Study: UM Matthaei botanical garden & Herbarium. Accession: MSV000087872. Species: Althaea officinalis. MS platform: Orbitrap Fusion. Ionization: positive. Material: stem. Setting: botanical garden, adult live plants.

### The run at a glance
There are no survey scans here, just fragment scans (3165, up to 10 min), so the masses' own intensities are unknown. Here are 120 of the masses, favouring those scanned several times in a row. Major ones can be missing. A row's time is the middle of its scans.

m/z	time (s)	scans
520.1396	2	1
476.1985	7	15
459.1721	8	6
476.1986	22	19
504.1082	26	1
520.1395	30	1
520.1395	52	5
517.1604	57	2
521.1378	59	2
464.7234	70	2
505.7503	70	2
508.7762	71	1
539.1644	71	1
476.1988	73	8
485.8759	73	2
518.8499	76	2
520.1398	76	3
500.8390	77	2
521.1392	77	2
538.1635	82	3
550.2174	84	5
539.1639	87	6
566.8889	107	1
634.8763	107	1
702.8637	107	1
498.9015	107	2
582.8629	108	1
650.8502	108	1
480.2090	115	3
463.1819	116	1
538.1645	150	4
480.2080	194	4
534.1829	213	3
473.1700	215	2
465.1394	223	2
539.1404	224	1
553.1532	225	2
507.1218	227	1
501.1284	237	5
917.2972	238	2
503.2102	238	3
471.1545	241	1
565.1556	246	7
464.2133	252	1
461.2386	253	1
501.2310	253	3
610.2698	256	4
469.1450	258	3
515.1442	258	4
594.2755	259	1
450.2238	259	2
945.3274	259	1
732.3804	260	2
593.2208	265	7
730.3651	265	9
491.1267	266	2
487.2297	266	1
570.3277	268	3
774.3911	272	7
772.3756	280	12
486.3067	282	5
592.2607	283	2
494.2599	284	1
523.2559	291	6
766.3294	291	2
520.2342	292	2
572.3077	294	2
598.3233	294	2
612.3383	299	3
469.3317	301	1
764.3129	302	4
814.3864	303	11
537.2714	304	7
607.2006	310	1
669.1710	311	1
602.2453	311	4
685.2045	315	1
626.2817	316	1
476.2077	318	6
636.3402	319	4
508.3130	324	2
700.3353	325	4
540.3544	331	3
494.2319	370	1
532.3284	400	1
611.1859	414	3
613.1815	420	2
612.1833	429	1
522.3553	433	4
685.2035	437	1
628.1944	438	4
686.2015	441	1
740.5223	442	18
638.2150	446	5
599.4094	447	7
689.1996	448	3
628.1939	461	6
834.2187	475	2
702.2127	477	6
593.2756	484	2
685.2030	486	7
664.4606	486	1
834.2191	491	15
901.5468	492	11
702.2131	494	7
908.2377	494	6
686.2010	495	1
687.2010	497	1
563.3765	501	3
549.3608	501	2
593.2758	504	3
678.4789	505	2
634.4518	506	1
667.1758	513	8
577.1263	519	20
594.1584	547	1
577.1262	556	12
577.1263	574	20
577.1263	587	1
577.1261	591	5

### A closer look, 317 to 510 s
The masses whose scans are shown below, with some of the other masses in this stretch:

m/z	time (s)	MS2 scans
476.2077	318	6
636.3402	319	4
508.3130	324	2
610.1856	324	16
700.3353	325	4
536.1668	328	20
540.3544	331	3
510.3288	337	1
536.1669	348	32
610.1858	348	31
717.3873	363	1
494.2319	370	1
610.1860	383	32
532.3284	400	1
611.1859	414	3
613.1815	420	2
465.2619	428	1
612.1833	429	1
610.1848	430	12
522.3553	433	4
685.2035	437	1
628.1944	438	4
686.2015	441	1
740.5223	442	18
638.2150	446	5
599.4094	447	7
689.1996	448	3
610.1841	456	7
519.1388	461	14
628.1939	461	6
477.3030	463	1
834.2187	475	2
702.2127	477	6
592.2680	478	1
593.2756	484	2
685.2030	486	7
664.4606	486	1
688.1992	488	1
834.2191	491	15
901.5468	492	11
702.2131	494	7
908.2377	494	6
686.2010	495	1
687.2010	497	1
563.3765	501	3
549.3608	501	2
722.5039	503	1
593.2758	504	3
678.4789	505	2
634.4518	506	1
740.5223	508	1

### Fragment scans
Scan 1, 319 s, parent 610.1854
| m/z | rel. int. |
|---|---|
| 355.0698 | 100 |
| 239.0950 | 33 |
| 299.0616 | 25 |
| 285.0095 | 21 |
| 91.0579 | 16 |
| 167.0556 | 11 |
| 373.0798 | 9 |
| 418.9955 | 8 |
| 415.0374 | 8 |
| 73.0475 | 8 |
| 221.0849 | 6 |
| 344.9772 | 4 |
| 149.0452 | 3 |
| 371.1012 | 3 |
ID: Likely siloxane background ion.

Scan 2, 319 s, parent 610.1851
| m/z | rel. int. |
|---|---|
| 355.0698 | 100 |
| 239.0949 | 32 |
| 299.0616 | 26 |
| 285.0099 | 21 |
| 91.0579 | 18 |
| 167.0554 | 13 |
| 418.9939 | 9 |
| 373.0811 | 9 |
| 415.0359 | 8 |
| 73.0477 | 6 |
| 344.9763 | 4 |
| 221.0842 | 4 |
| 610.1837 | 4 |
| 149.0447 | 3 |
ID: Likely siloxane background ion.

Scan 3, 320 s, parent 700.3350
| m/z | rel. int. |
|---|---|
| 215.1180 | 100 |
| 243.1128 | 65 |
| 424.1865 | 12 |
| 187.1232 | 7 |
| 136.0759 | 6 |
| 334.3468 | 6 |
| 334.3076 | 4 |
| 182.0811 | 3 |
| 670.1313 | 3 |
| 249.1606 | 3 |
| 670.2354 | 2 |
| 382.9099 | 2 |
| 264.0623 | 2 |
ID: C38H46N5O8+; most likely C38H45N5O8 as [M+H]+. No structure assigned. Likely class: Carboxylic acids and derivatives. This scan alone may not settle the call.
Peak assignments:
- 136.0759 = C8H10NO+
- 187.1232 = C12H15N2+
- 215.1180 = C13H15N2O+
- 243.1128 = C14H15N2O2+
- 424.1865 = C23H26N3O5+

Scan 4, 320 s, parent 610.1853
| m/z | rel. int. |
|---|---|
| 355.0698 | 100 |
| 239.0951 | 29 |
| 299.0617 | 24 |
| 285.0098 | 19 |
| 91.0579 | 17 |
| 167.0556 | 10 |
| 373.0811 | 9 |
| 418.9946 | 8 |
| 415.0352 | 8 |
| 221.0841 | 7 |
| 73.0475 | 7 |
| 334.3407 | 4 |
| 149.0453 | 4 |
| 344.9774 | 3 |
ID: Likely siloxane background ion.

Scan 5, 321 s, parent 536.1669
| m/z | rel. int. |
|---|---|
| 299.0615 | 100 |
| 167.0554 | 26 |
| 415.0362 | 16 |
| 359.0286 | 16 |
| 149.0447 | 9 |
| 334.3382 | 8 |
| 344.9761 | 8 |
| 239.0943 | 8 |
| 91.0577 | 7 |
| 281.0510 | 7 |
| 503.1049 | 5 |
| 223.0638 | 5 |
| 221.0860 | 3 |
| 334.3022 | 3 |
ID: Likely siloxane background ion.

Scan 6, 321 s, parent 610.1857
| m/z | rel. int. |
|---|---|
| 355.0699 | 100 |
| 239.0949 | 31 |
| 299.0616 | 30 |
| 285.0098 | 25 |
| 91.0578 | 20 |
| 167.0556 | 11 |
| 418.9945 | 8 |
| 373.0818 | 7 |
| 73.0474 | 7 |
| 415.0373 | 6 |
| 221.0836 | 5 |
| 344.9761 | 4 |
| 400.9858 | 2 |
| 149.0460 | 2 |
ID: Likely siloxane background ion.

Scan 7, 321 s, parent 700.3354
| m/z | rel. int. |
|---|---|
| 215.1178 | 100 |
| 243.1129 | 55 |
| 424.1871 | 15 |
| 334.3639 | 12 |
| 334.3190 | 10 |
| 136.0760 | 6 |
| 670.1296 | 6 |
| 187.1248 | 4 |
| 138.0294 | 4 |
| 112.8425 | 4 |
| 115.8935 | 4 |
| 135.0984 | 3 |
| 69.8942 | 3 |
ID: C38H46N5O8+; most likely C38H45N5O8 as [M+H]+. No structure assigned. Likely class: Carboxylic acids and derivatives. This scan alone may not settle the call.
Peak assignments:
- 136.0760 = C8H10NO+
- 215.1178 = C13H15N2O+
- 243.1129 = C14H15N2O2+
- 424.1871 = C23H26N3O5+

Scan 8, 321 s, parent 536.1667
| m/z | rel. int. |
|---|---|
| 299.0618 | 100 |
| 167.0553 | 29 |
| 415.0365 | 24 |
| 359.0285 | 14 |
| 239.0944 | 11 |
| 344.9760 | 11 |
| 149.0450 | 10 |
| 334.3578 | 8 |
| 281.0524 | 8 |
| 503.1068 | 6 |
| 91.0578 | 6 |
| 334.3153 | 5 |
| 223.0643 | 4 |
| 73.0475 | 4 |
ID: Likely siloxane background ion.

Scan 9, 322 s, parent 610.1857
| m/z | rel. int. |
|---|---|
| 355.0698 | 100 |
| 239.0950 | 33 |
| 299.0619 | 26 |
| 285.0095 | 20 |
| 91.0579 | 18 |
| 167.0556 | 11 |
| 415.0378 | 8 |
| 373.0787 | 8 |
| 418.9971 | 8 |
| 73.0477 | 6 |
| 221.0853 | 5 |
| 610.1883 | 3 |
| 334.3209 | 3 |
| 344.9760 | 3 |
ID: Likely siloxane background ion.

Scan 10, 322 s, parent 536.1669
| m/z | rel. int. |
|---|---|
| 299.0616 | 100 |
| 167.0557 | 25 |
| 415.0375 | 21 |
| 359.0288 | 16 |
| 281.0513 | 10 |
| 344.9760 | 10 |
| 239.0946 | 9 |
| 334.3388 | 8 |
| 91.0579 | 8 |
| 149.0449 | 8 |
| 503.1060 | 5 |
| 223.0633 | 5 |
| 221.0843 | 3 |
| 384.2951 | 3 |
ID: Likely siloxane background ion.

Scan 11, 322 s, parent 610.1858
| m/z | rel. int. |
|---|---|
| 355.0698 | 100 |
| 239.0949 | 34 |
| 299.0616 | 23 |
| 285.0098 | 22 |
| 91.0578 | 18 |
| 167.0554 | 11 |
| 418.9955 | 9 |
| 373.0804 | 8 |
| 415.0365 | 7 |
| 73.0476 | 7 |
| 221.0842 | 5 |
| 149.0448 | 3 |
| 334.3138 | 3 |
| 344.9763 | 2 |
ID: Likely siloxane background ion.

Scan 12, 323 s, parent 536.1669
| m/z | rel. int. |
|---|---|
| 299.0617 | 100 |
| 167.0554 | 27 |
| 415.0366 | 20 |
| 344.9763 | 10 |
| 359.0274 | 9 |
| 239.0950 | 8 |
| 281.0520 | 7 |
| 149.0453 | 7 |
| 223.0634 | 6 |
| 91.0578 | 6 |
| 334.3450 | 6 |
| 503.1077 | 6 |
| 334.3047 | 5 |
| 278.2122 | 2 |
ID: Likely siloxane background ion.

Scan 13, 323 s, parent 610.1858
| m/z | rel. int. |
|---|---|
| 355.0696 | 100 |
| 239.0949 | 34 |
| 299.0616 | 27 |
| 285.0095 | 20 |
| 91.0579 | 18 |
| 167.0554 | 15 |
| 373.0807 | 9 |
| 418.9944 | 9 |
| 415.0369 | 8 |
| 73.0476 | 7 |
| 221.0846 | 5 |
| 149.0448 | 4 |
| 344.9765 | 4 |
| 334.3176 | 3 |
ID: Likely siloxane background ion.

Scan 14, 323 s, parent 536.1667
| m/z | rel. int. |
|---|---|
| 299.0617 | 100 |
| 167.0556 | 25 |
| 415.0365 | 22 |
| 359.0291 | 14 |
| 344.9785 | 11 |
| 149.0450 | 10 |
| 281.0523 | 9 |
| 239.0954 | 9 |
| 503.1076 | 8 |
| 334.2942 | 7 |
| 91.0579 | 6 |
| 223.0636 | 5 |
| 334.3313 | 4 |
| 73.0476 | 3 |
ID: Likely siloxane background ion.

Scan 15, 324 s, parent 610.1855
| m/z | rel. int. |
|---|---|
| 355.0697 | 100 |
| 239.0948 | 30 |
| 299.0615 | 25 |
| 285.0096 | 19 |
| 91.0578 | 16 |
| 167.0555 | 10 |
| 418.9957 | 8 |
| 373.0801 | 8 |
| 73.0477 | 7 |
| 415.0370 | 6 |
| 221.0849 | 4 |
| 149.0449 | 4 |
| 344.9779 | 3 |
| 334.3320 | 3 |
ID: Likely siloxane background ion.

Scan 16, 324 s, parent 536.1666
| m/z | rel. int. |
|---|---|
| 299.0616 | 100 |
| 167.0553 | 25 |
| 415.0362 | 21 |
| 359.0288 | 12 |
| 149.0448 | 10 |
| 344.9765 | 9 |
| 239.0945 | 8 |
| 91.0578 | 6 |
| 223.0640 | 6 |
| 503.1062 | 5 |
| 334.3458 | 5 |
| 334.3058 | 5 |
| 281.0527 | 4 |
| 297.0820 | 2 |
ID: Likely siloxane background ion.

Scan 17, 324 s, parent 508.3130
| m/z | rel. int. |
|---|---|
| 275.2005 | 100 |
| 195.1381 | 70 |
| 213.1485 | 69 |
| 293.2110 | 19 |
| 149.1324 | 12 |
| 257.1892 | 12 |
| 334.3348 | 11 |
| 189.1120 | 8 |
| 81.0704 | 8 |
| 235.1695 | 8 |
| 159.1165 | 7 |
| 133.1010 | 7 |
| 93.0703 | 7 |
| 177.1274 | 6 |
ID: C24H46NO10+; most likely C24H42O10 as [M+NH4]+. No structure assigned.
Peak assignments:
- 81.0704 = C6H9+
- 93.0703 = C7H9+
- 133.1010 = C10H13+
- 149.1324 = C11H17+
- 159.1165 = C12H15+
- 177.1274 = C12H17O+
- 189.1120 = C9H17O4+
- 195.1381 = C12H19O2+
- 213.1485 = C12H21O3+
- 235.1695 = C15H23O2+
- 257.1892 = C18H25O+
- 275.2005 = C18H27O2+

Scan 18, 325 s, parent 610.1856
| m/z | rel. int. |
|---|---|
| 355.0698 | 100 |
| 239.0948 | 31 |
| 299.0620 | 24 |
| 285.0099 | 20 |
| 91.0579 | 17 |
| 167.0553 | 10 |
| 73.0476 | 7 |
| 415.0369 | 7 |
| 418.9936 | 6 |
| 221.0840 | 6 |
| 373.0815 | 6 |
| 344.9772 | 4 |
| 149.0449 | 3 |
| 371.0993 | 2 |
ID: Likely siloxane background ion.

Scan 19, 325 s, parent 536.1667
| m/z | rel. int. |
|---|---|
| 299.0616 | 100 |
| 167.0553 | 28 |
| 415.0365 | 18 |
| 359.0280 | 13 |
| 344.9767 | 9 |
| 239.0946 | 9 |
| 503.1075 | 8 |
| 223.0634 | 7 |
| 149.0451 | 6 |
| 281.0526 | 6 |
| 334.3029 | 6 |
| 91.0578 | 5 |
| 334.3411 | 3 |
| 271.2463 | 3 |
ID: Likely siloxane background ion.

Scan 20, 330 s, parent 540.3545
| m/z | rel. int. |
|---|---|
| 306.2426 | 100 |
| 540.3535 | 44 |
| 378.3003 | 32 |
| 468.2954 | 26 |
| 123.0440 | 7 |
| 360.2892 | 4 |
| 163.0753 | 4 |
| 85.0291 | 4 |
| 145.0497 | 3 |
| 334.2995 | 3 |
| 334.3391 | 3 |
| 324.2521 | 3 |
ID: Precursor loses C6H10O5 to 378.3003. Formula candidates: C29H50NO8+ 0.33.

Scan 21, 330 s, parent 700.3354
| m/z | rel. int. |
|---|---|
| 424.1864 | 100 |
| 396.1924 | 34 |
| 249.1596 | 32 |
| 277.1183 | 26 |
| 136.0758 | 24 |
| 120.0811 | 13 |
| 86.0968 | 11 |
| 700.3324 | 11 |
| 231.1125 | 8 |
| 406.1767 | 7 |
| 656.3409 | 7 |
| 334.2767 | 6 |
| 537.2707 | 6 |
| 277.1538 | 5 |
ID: C38H46N5O8+; most likely C38H45N5O8 as [M+H]+. No structure assigned. Likely class: Carboxylic acids and derivatives.
Peak assignments:
- 86.0968 = C5H12N+
- 120.0811 = C8H10N+
- 136.0758 = C8H10NO+
- 231.1125 = C13H15N2O2+
- 249.1596 = C14H21N2O2+
- 277.1183 = C14H17N2O4+
- 396.1924 = C22H26N3O4+
- 406.1767 = C23H24N3O4+
- 424.1864 = C23H26N3O5+
- 537.2707 = C29H37N4O6+
- 700.3324 = C38H46N5O8+ (precursor)

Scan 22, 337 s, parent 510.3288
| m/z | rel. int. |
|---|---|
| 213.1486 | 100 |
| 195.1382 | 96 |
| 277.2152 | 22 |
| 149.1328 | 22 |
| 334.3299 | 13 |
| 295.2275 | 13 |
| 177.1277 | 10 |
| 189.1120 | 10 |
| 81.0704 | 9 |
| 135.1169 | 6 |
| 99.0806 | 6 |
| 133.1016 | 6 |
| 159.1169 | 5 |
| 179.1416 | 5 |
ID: C24H48NO10+; most likely C24H44O10 as [M+NH4]+. No structure assigned. Likely class: Fatty Acyls.
Peak assignments:
- 81.0704 = C6H9+
- 99.0806 = C6H11O+
- 133.1016 = C10H13+
- 135.1169 = C10H15+
- 149.1328 = C11H17+
- 159.1169 = C12H15+
- 177.1277 = C12H17O+
- 189.1120 = C9H17O4+
- 195.1382 = C12H19O2+
- 213.1486 = C12H21O3+
- 277.2152 = C18H29O2+

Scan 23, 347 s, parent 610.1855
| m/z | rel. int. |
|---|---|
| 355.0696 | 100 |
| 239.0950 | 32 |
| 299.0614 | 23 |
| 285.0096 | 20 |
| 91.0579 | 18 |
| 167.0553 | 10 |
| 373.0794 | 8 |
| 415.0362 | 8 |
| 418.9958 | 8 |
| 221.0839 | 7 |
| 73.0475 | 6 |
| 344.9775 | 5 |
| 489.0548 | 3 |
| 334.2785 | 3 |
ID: Likely siloxane background ion.

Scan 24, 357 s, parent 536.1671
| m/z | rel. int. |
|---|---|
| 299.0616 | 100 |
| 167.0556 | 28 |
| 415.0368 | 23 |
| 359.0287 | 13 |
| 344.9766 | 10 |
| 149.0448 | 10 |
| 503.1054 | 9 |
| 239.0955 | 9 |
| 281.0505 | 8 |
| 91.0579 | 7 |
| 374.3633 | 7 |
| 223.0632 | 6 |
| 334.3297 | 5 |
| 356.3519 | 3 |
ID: Likely siloxane background ion.

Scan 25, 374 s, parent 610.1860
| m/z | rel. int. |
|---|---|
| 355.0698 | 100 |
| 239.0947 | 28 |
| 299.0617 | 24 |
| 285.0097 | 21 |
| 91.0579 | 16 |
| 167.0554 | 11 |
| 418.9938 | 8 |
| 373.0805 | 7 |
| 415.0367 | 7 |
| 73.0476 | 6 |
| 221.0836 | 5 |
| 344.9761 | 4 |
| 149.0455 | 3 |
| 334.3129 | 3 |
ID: Likely siloxane background ion.

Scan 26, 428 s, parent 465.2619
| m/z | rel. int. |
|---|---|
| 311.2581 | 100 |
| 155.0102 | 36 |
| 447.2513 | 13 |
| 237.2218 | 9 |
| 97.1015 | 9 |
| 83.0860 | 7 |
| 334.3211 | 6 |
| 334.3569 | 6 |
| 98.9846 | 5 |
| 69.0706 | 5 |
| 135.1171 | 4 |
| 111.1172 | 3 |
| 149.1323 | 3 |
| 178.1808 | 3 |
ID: A weak lead: LPG 16:1, C22H43O9P, [M+H-H2O]+.
Peak assignments:
- 69.0706 = C5H9+
- 83.0860 = C6H11+
- 97.1015 = C7H13+
- 98.9846 = H4O4P+
- 155.0102 = C3H8O5P+
- 237.2218 = C16H29O+
- 311.2581 = C19H35O3+
- 447.2513 = C22H40O7P+ loss of H2O

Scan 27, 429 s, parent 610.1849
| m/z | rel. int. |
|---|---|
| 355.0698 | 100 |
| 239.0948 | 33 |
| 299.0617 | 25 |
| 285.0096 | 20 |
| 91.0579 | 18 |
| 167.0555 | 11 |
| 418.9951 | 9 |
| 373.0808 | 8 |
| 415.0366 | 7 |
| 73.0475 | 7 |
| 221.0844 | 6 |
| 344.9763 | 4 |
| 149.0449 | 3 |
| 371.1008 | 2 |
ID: Likely siloxane background ion.

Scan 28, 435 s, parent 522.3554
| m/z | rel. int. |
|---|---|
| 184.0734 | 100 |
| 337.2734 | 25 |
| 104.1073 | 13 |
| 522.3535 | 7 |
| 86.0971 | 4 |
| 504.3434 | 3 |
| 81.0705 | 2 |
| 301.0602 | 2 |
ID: lysophosphatidylcholine; LPC 18:1; C26H52NO7P; [M+H]+.
Peak assignments:
- 104.1073 = C5H14NO+
- 184.0734 = C5H15NO4P+
- 337.2734 = C21H37O3+
- 522.3535 = C26H53NO7P+ (precursor)

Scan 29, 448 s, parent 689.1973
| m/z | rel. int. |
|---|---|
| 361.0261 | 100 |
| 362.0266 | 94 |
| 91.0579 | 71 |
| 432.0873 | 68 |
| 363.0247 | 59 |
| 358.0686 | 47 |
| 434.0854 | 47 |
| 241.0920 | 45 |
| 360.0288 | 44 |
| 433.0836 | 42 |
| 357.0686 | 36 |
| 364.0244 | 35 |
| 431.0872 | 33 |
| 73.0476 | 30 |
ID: Unassigned.

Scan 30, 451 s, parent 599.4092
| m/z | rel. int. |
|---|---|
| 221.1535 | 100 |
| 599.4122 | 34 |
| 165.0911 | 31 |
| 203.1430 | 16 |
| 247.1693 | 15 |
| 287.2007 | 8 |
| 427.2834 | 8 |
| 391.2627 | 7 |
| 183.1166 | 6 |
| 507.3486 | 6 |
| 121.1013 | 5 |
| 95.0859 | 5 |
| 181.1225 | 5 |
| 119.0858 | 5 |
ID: Tentative composition C40H55O4+. Likely class: Prenol lipids.
Peak assignments:
- 95.0859 = C7H11+
- 119.0858 = C9H11+
- 121.1013 = C9H13+
- 165.0911 = C10H13O2+
- 181.1225 = C11H17O2+
- 183.1166 = C14H15+
- 203.1430 = C14H19O+
- 221.1535 = C14H21O2+
- 247.1693 = C16H23O2+
- 287.2007 = C19H27O2+
- 391.2627 = C27H35O2+
- 427.2834 = C27H39O4+
- 507.3486 = C33H47O4+ loss of C7H8
- 599.4122 = C40H55O4+ (precursor)

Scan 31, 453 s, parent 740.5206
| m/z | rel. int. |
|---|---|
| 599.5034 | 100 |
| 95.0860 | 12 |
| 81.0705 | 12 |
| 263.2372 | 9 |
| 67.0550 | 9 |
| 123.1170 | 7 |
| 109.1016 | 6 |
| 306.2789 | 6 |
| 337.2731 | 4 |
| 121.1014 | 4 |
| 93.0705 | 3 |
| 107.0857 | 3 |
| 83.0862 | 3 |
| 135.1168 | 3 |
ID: phosphatidylethanolamine; PE 36:4; C41H74NO8P; [M+H]+.
Peak assignments:
- 67.0550 = C5H7+
- 81.0705 = C6H9+
- 95.0860 = C7H11+
- 109.1016 = C8H13+
- 123.1170 = C9H15+
- 263.2372 = C18H31O+
- 306.2789 = C20H36NO+
- 337.2731 = C21H37O3+
- 599.5034 = C39H67O4+

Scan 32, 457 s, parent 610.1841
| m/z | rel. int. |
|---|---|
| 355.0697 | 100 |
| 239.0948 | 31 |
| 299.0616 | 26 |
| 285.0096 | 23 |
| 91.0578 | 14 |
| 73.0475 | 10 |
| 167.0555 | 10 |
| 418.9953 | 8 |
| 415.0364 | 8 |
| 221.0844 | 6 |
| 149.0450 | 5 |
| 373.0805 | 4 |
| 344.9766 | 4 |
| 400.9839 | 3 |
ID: Likely siloxane background ion.

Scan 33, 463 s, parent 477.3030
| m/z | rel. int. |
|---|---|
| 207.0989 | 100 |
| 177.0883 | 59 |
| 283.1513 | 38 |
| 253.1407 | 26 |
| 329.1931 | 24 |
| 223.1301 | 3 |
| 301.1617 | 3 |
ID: Unknown.

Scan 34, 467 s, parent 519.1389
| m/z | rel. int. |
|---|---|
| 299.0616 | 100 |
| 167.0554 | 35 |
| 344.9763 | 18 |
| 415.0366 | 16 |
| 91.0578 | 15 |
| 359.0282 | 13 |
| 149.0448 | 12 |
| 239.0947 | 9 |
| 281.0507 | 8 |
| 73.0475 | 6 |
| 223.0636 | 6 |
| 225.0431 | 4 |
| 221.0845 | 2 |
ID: Likely siloxane background ion.

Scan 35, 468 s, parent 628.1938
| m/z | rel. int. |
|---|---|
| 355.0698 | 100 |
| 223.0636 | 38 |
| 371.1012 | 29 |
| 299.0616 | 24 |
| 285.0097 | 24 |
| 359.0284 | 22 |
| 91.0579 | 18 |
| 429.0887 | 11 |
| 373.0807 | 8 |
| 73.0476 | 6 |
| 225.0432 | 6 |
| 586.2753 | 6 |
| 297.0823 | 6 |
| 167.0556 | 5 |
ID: Likely siloxane background ion.

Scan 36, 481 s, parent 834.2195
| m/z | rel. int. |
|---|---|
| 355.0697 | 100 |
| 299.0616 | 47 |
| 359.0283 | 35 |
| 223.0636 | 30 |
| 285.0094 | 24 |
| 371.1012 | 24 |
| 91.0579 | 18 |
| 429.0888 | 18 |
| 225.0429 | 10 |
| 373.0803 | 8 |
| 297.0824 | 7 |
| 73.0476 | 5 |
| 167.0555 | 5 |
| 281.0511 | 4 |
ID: Likely siloxane background ion.

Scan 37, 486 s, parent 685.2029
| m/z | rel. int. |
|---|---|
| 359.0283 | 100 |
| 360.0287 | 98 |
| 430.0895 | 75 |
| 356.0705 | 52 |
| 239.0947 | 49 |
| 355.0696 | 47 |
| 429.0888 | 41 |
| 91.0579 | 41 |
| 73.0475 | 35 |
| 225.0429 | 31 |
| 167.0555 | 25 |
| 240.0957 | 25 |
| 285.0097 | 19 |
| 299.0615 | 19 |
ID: Likely siloxane background ion.

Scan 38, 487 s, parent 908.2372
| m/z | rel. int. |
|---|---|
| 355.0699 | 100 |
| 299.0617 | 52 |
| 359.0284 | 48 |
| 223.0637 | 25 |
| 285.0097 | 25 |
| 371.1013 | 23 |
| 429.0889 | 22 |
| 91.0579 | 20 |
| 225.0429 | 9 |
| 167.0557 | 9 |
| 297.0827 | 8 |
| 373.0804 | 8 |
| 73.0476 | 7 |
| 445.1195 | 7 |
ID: Likely siloxane background ion.

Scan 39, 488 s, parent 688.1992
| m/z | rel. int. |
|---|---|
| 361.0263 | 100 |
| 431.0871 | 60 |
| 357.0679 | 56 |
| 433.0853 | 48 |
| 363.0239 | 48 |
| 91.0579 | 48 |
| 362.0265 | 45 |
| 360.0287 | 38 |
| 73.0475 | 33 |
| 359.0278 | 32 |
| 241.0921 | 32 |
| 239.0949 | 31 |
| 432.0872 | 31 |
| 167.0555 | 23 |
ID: Not annotated.

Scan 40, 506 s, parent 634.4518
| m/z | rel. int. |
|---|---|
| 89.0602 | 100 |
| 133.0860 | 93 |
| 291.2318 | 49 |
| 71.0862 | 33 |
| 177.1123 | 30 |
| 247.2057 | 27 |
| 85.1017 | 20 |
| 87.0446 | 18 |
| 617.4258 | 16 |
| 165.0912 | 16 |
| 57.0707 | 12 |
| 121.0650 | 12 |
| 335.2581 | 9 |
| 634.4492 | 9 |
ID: Level 2: Nonoxynol-9 | C33H60O10 | [M+NH4]+ | CCCCCCCCCc1ccc(OCCOCCOCCOCCOCCOCCOCCOCCOCCO)cc1. (Benzenoids / Phenol ethers).
Peak assignments:
- 57.0707 = C4H9+
- 71.0862 = C5H11+
- 85.1017 = C6H13+
- 87.0446 = C4H7O2+
- 89.0602 = C4H9O2+
- 121.0650 = C8H9O+
- 133.0860 = C6H13O3+
- 165.0912 = C10H13O2+
- 177.1123 = C8H17O4+
- 247.2057 = C17H27O+
- 291.2318 = C19H31O2+
- 335.2581 = C21H35O3+
- 617.4258 = C33H61O10+ loss of NH3
- 634.4492 = C33H64NO10+ (precursor)

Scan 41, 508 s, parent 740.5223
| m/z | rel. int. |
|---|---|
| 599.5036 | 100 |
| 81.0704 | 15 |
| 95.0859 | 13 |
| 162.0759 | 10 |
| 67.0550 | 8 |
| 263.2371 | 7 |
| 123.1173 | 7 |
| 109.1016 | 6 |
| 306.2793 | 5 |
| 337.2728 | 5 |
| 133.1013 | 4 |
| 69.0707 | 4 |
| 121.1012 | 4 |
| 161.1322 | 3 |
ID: PE 36:4, C41H74NO8P, [M+H]+; phosphatidylethanolamine by its class-specific fragments.
Peak assignments:
- 67.0550 = C5H7+
- 81.0704 = C6H9+
- 95.0859 = C7H11+
- 109.1016 = C8H13+
- 123.1173 = C9H15+
- 162.0759 = C6H12NO4+
- 263.2371 = C18H31O+
- 306.2793 = C20H36NO+
- 337.2728 = C21H37O3+
- 599.5036 = C39H67O4+

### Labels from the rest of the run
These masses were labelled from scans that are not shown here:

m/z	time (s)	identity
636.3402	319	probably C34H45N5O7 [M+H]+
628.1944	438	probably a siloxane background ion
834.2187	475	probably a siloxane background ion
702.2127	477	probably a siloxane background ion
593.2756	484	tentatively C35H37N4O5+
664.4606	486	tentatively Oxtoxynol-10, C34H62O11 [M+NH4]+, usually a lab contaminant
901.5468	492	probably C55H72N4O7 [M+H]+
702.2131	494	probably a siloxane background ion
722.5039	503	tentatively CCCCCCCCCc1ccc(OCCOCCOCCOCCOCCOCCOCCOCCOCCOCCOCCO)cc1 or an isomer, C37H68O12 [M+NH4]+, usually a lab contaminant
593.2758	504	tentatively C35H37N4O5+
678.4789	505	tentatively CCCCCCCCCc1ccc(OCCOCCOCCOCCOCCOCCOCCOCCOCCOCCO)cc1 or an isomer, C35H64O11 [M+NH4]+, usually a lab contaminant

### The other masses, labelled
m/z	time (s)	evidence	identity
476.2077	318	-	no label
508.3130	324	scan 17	probably C24H42O10 [M+NH4]+
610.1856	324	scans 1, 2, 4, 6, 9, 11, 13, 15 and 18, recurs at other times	probably a siloxane background ion (perhaps background, or a peak's tail)
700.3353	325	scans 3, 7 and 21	probably C38H45N5O8 [M+H]+
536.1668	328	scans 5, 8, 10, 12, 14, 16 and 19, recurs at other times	probably a siloxane background ion (perhaps background, or a peak's tail)
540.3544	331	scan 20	no label
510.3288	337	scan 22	probably C24H44O10 [M+NH4]+
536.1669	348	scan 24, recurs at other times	probably a siloxane background ion (perhaps background, or a peak's tail)
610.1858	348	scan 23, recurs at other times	probably a siloxane background ion (perhaps background, or a peak's tail)
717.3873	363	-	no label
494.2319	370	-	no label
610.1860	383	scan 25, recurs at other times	probably a siloxane background ion (perhaps background, or a peak's tail)
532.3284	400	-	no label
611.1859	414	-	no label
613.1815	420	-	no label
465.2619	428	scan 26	tentatively LPG 16:1, C22H43O9P [M+H-H2O]+
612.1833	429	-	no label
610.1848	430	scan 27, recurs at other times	probably a siloxane background ion (perhaps background, or a peak's tail)
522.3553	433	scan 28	LPC 18:1, C26H52NO7P [M+H]+
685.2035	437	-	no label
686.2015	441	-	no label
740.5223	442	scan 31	PE 36:4, C41H74NO8P [M+H]+
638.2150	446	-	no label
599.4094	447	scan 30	tentatively C40H55O4+
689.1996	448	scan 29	no label
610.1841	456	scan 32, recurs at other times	probably a siloxane background ion (perhaps background, or a peak's tail)
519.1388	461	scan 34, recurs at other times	probably a siloxane background ion (perhaps background, or a peak's tail)
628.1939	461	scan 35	probably a siloxane background ion
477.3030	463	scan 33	no label
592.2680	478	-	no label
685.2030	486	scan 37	probably a siloxane background ion
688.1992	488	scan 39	no label
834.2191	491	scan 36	probably a siloxane background ion
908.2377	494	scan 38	probably a siloxane background ion
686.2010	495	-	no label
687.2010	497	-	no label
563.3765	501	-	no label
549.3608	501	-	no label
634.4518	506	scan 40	putatively Nonoxynol-9, C33H60O10 [M+NH4]+, usually a lab contaminant
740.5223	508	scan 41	PE 36:4, C41H74NO8P [M+H]+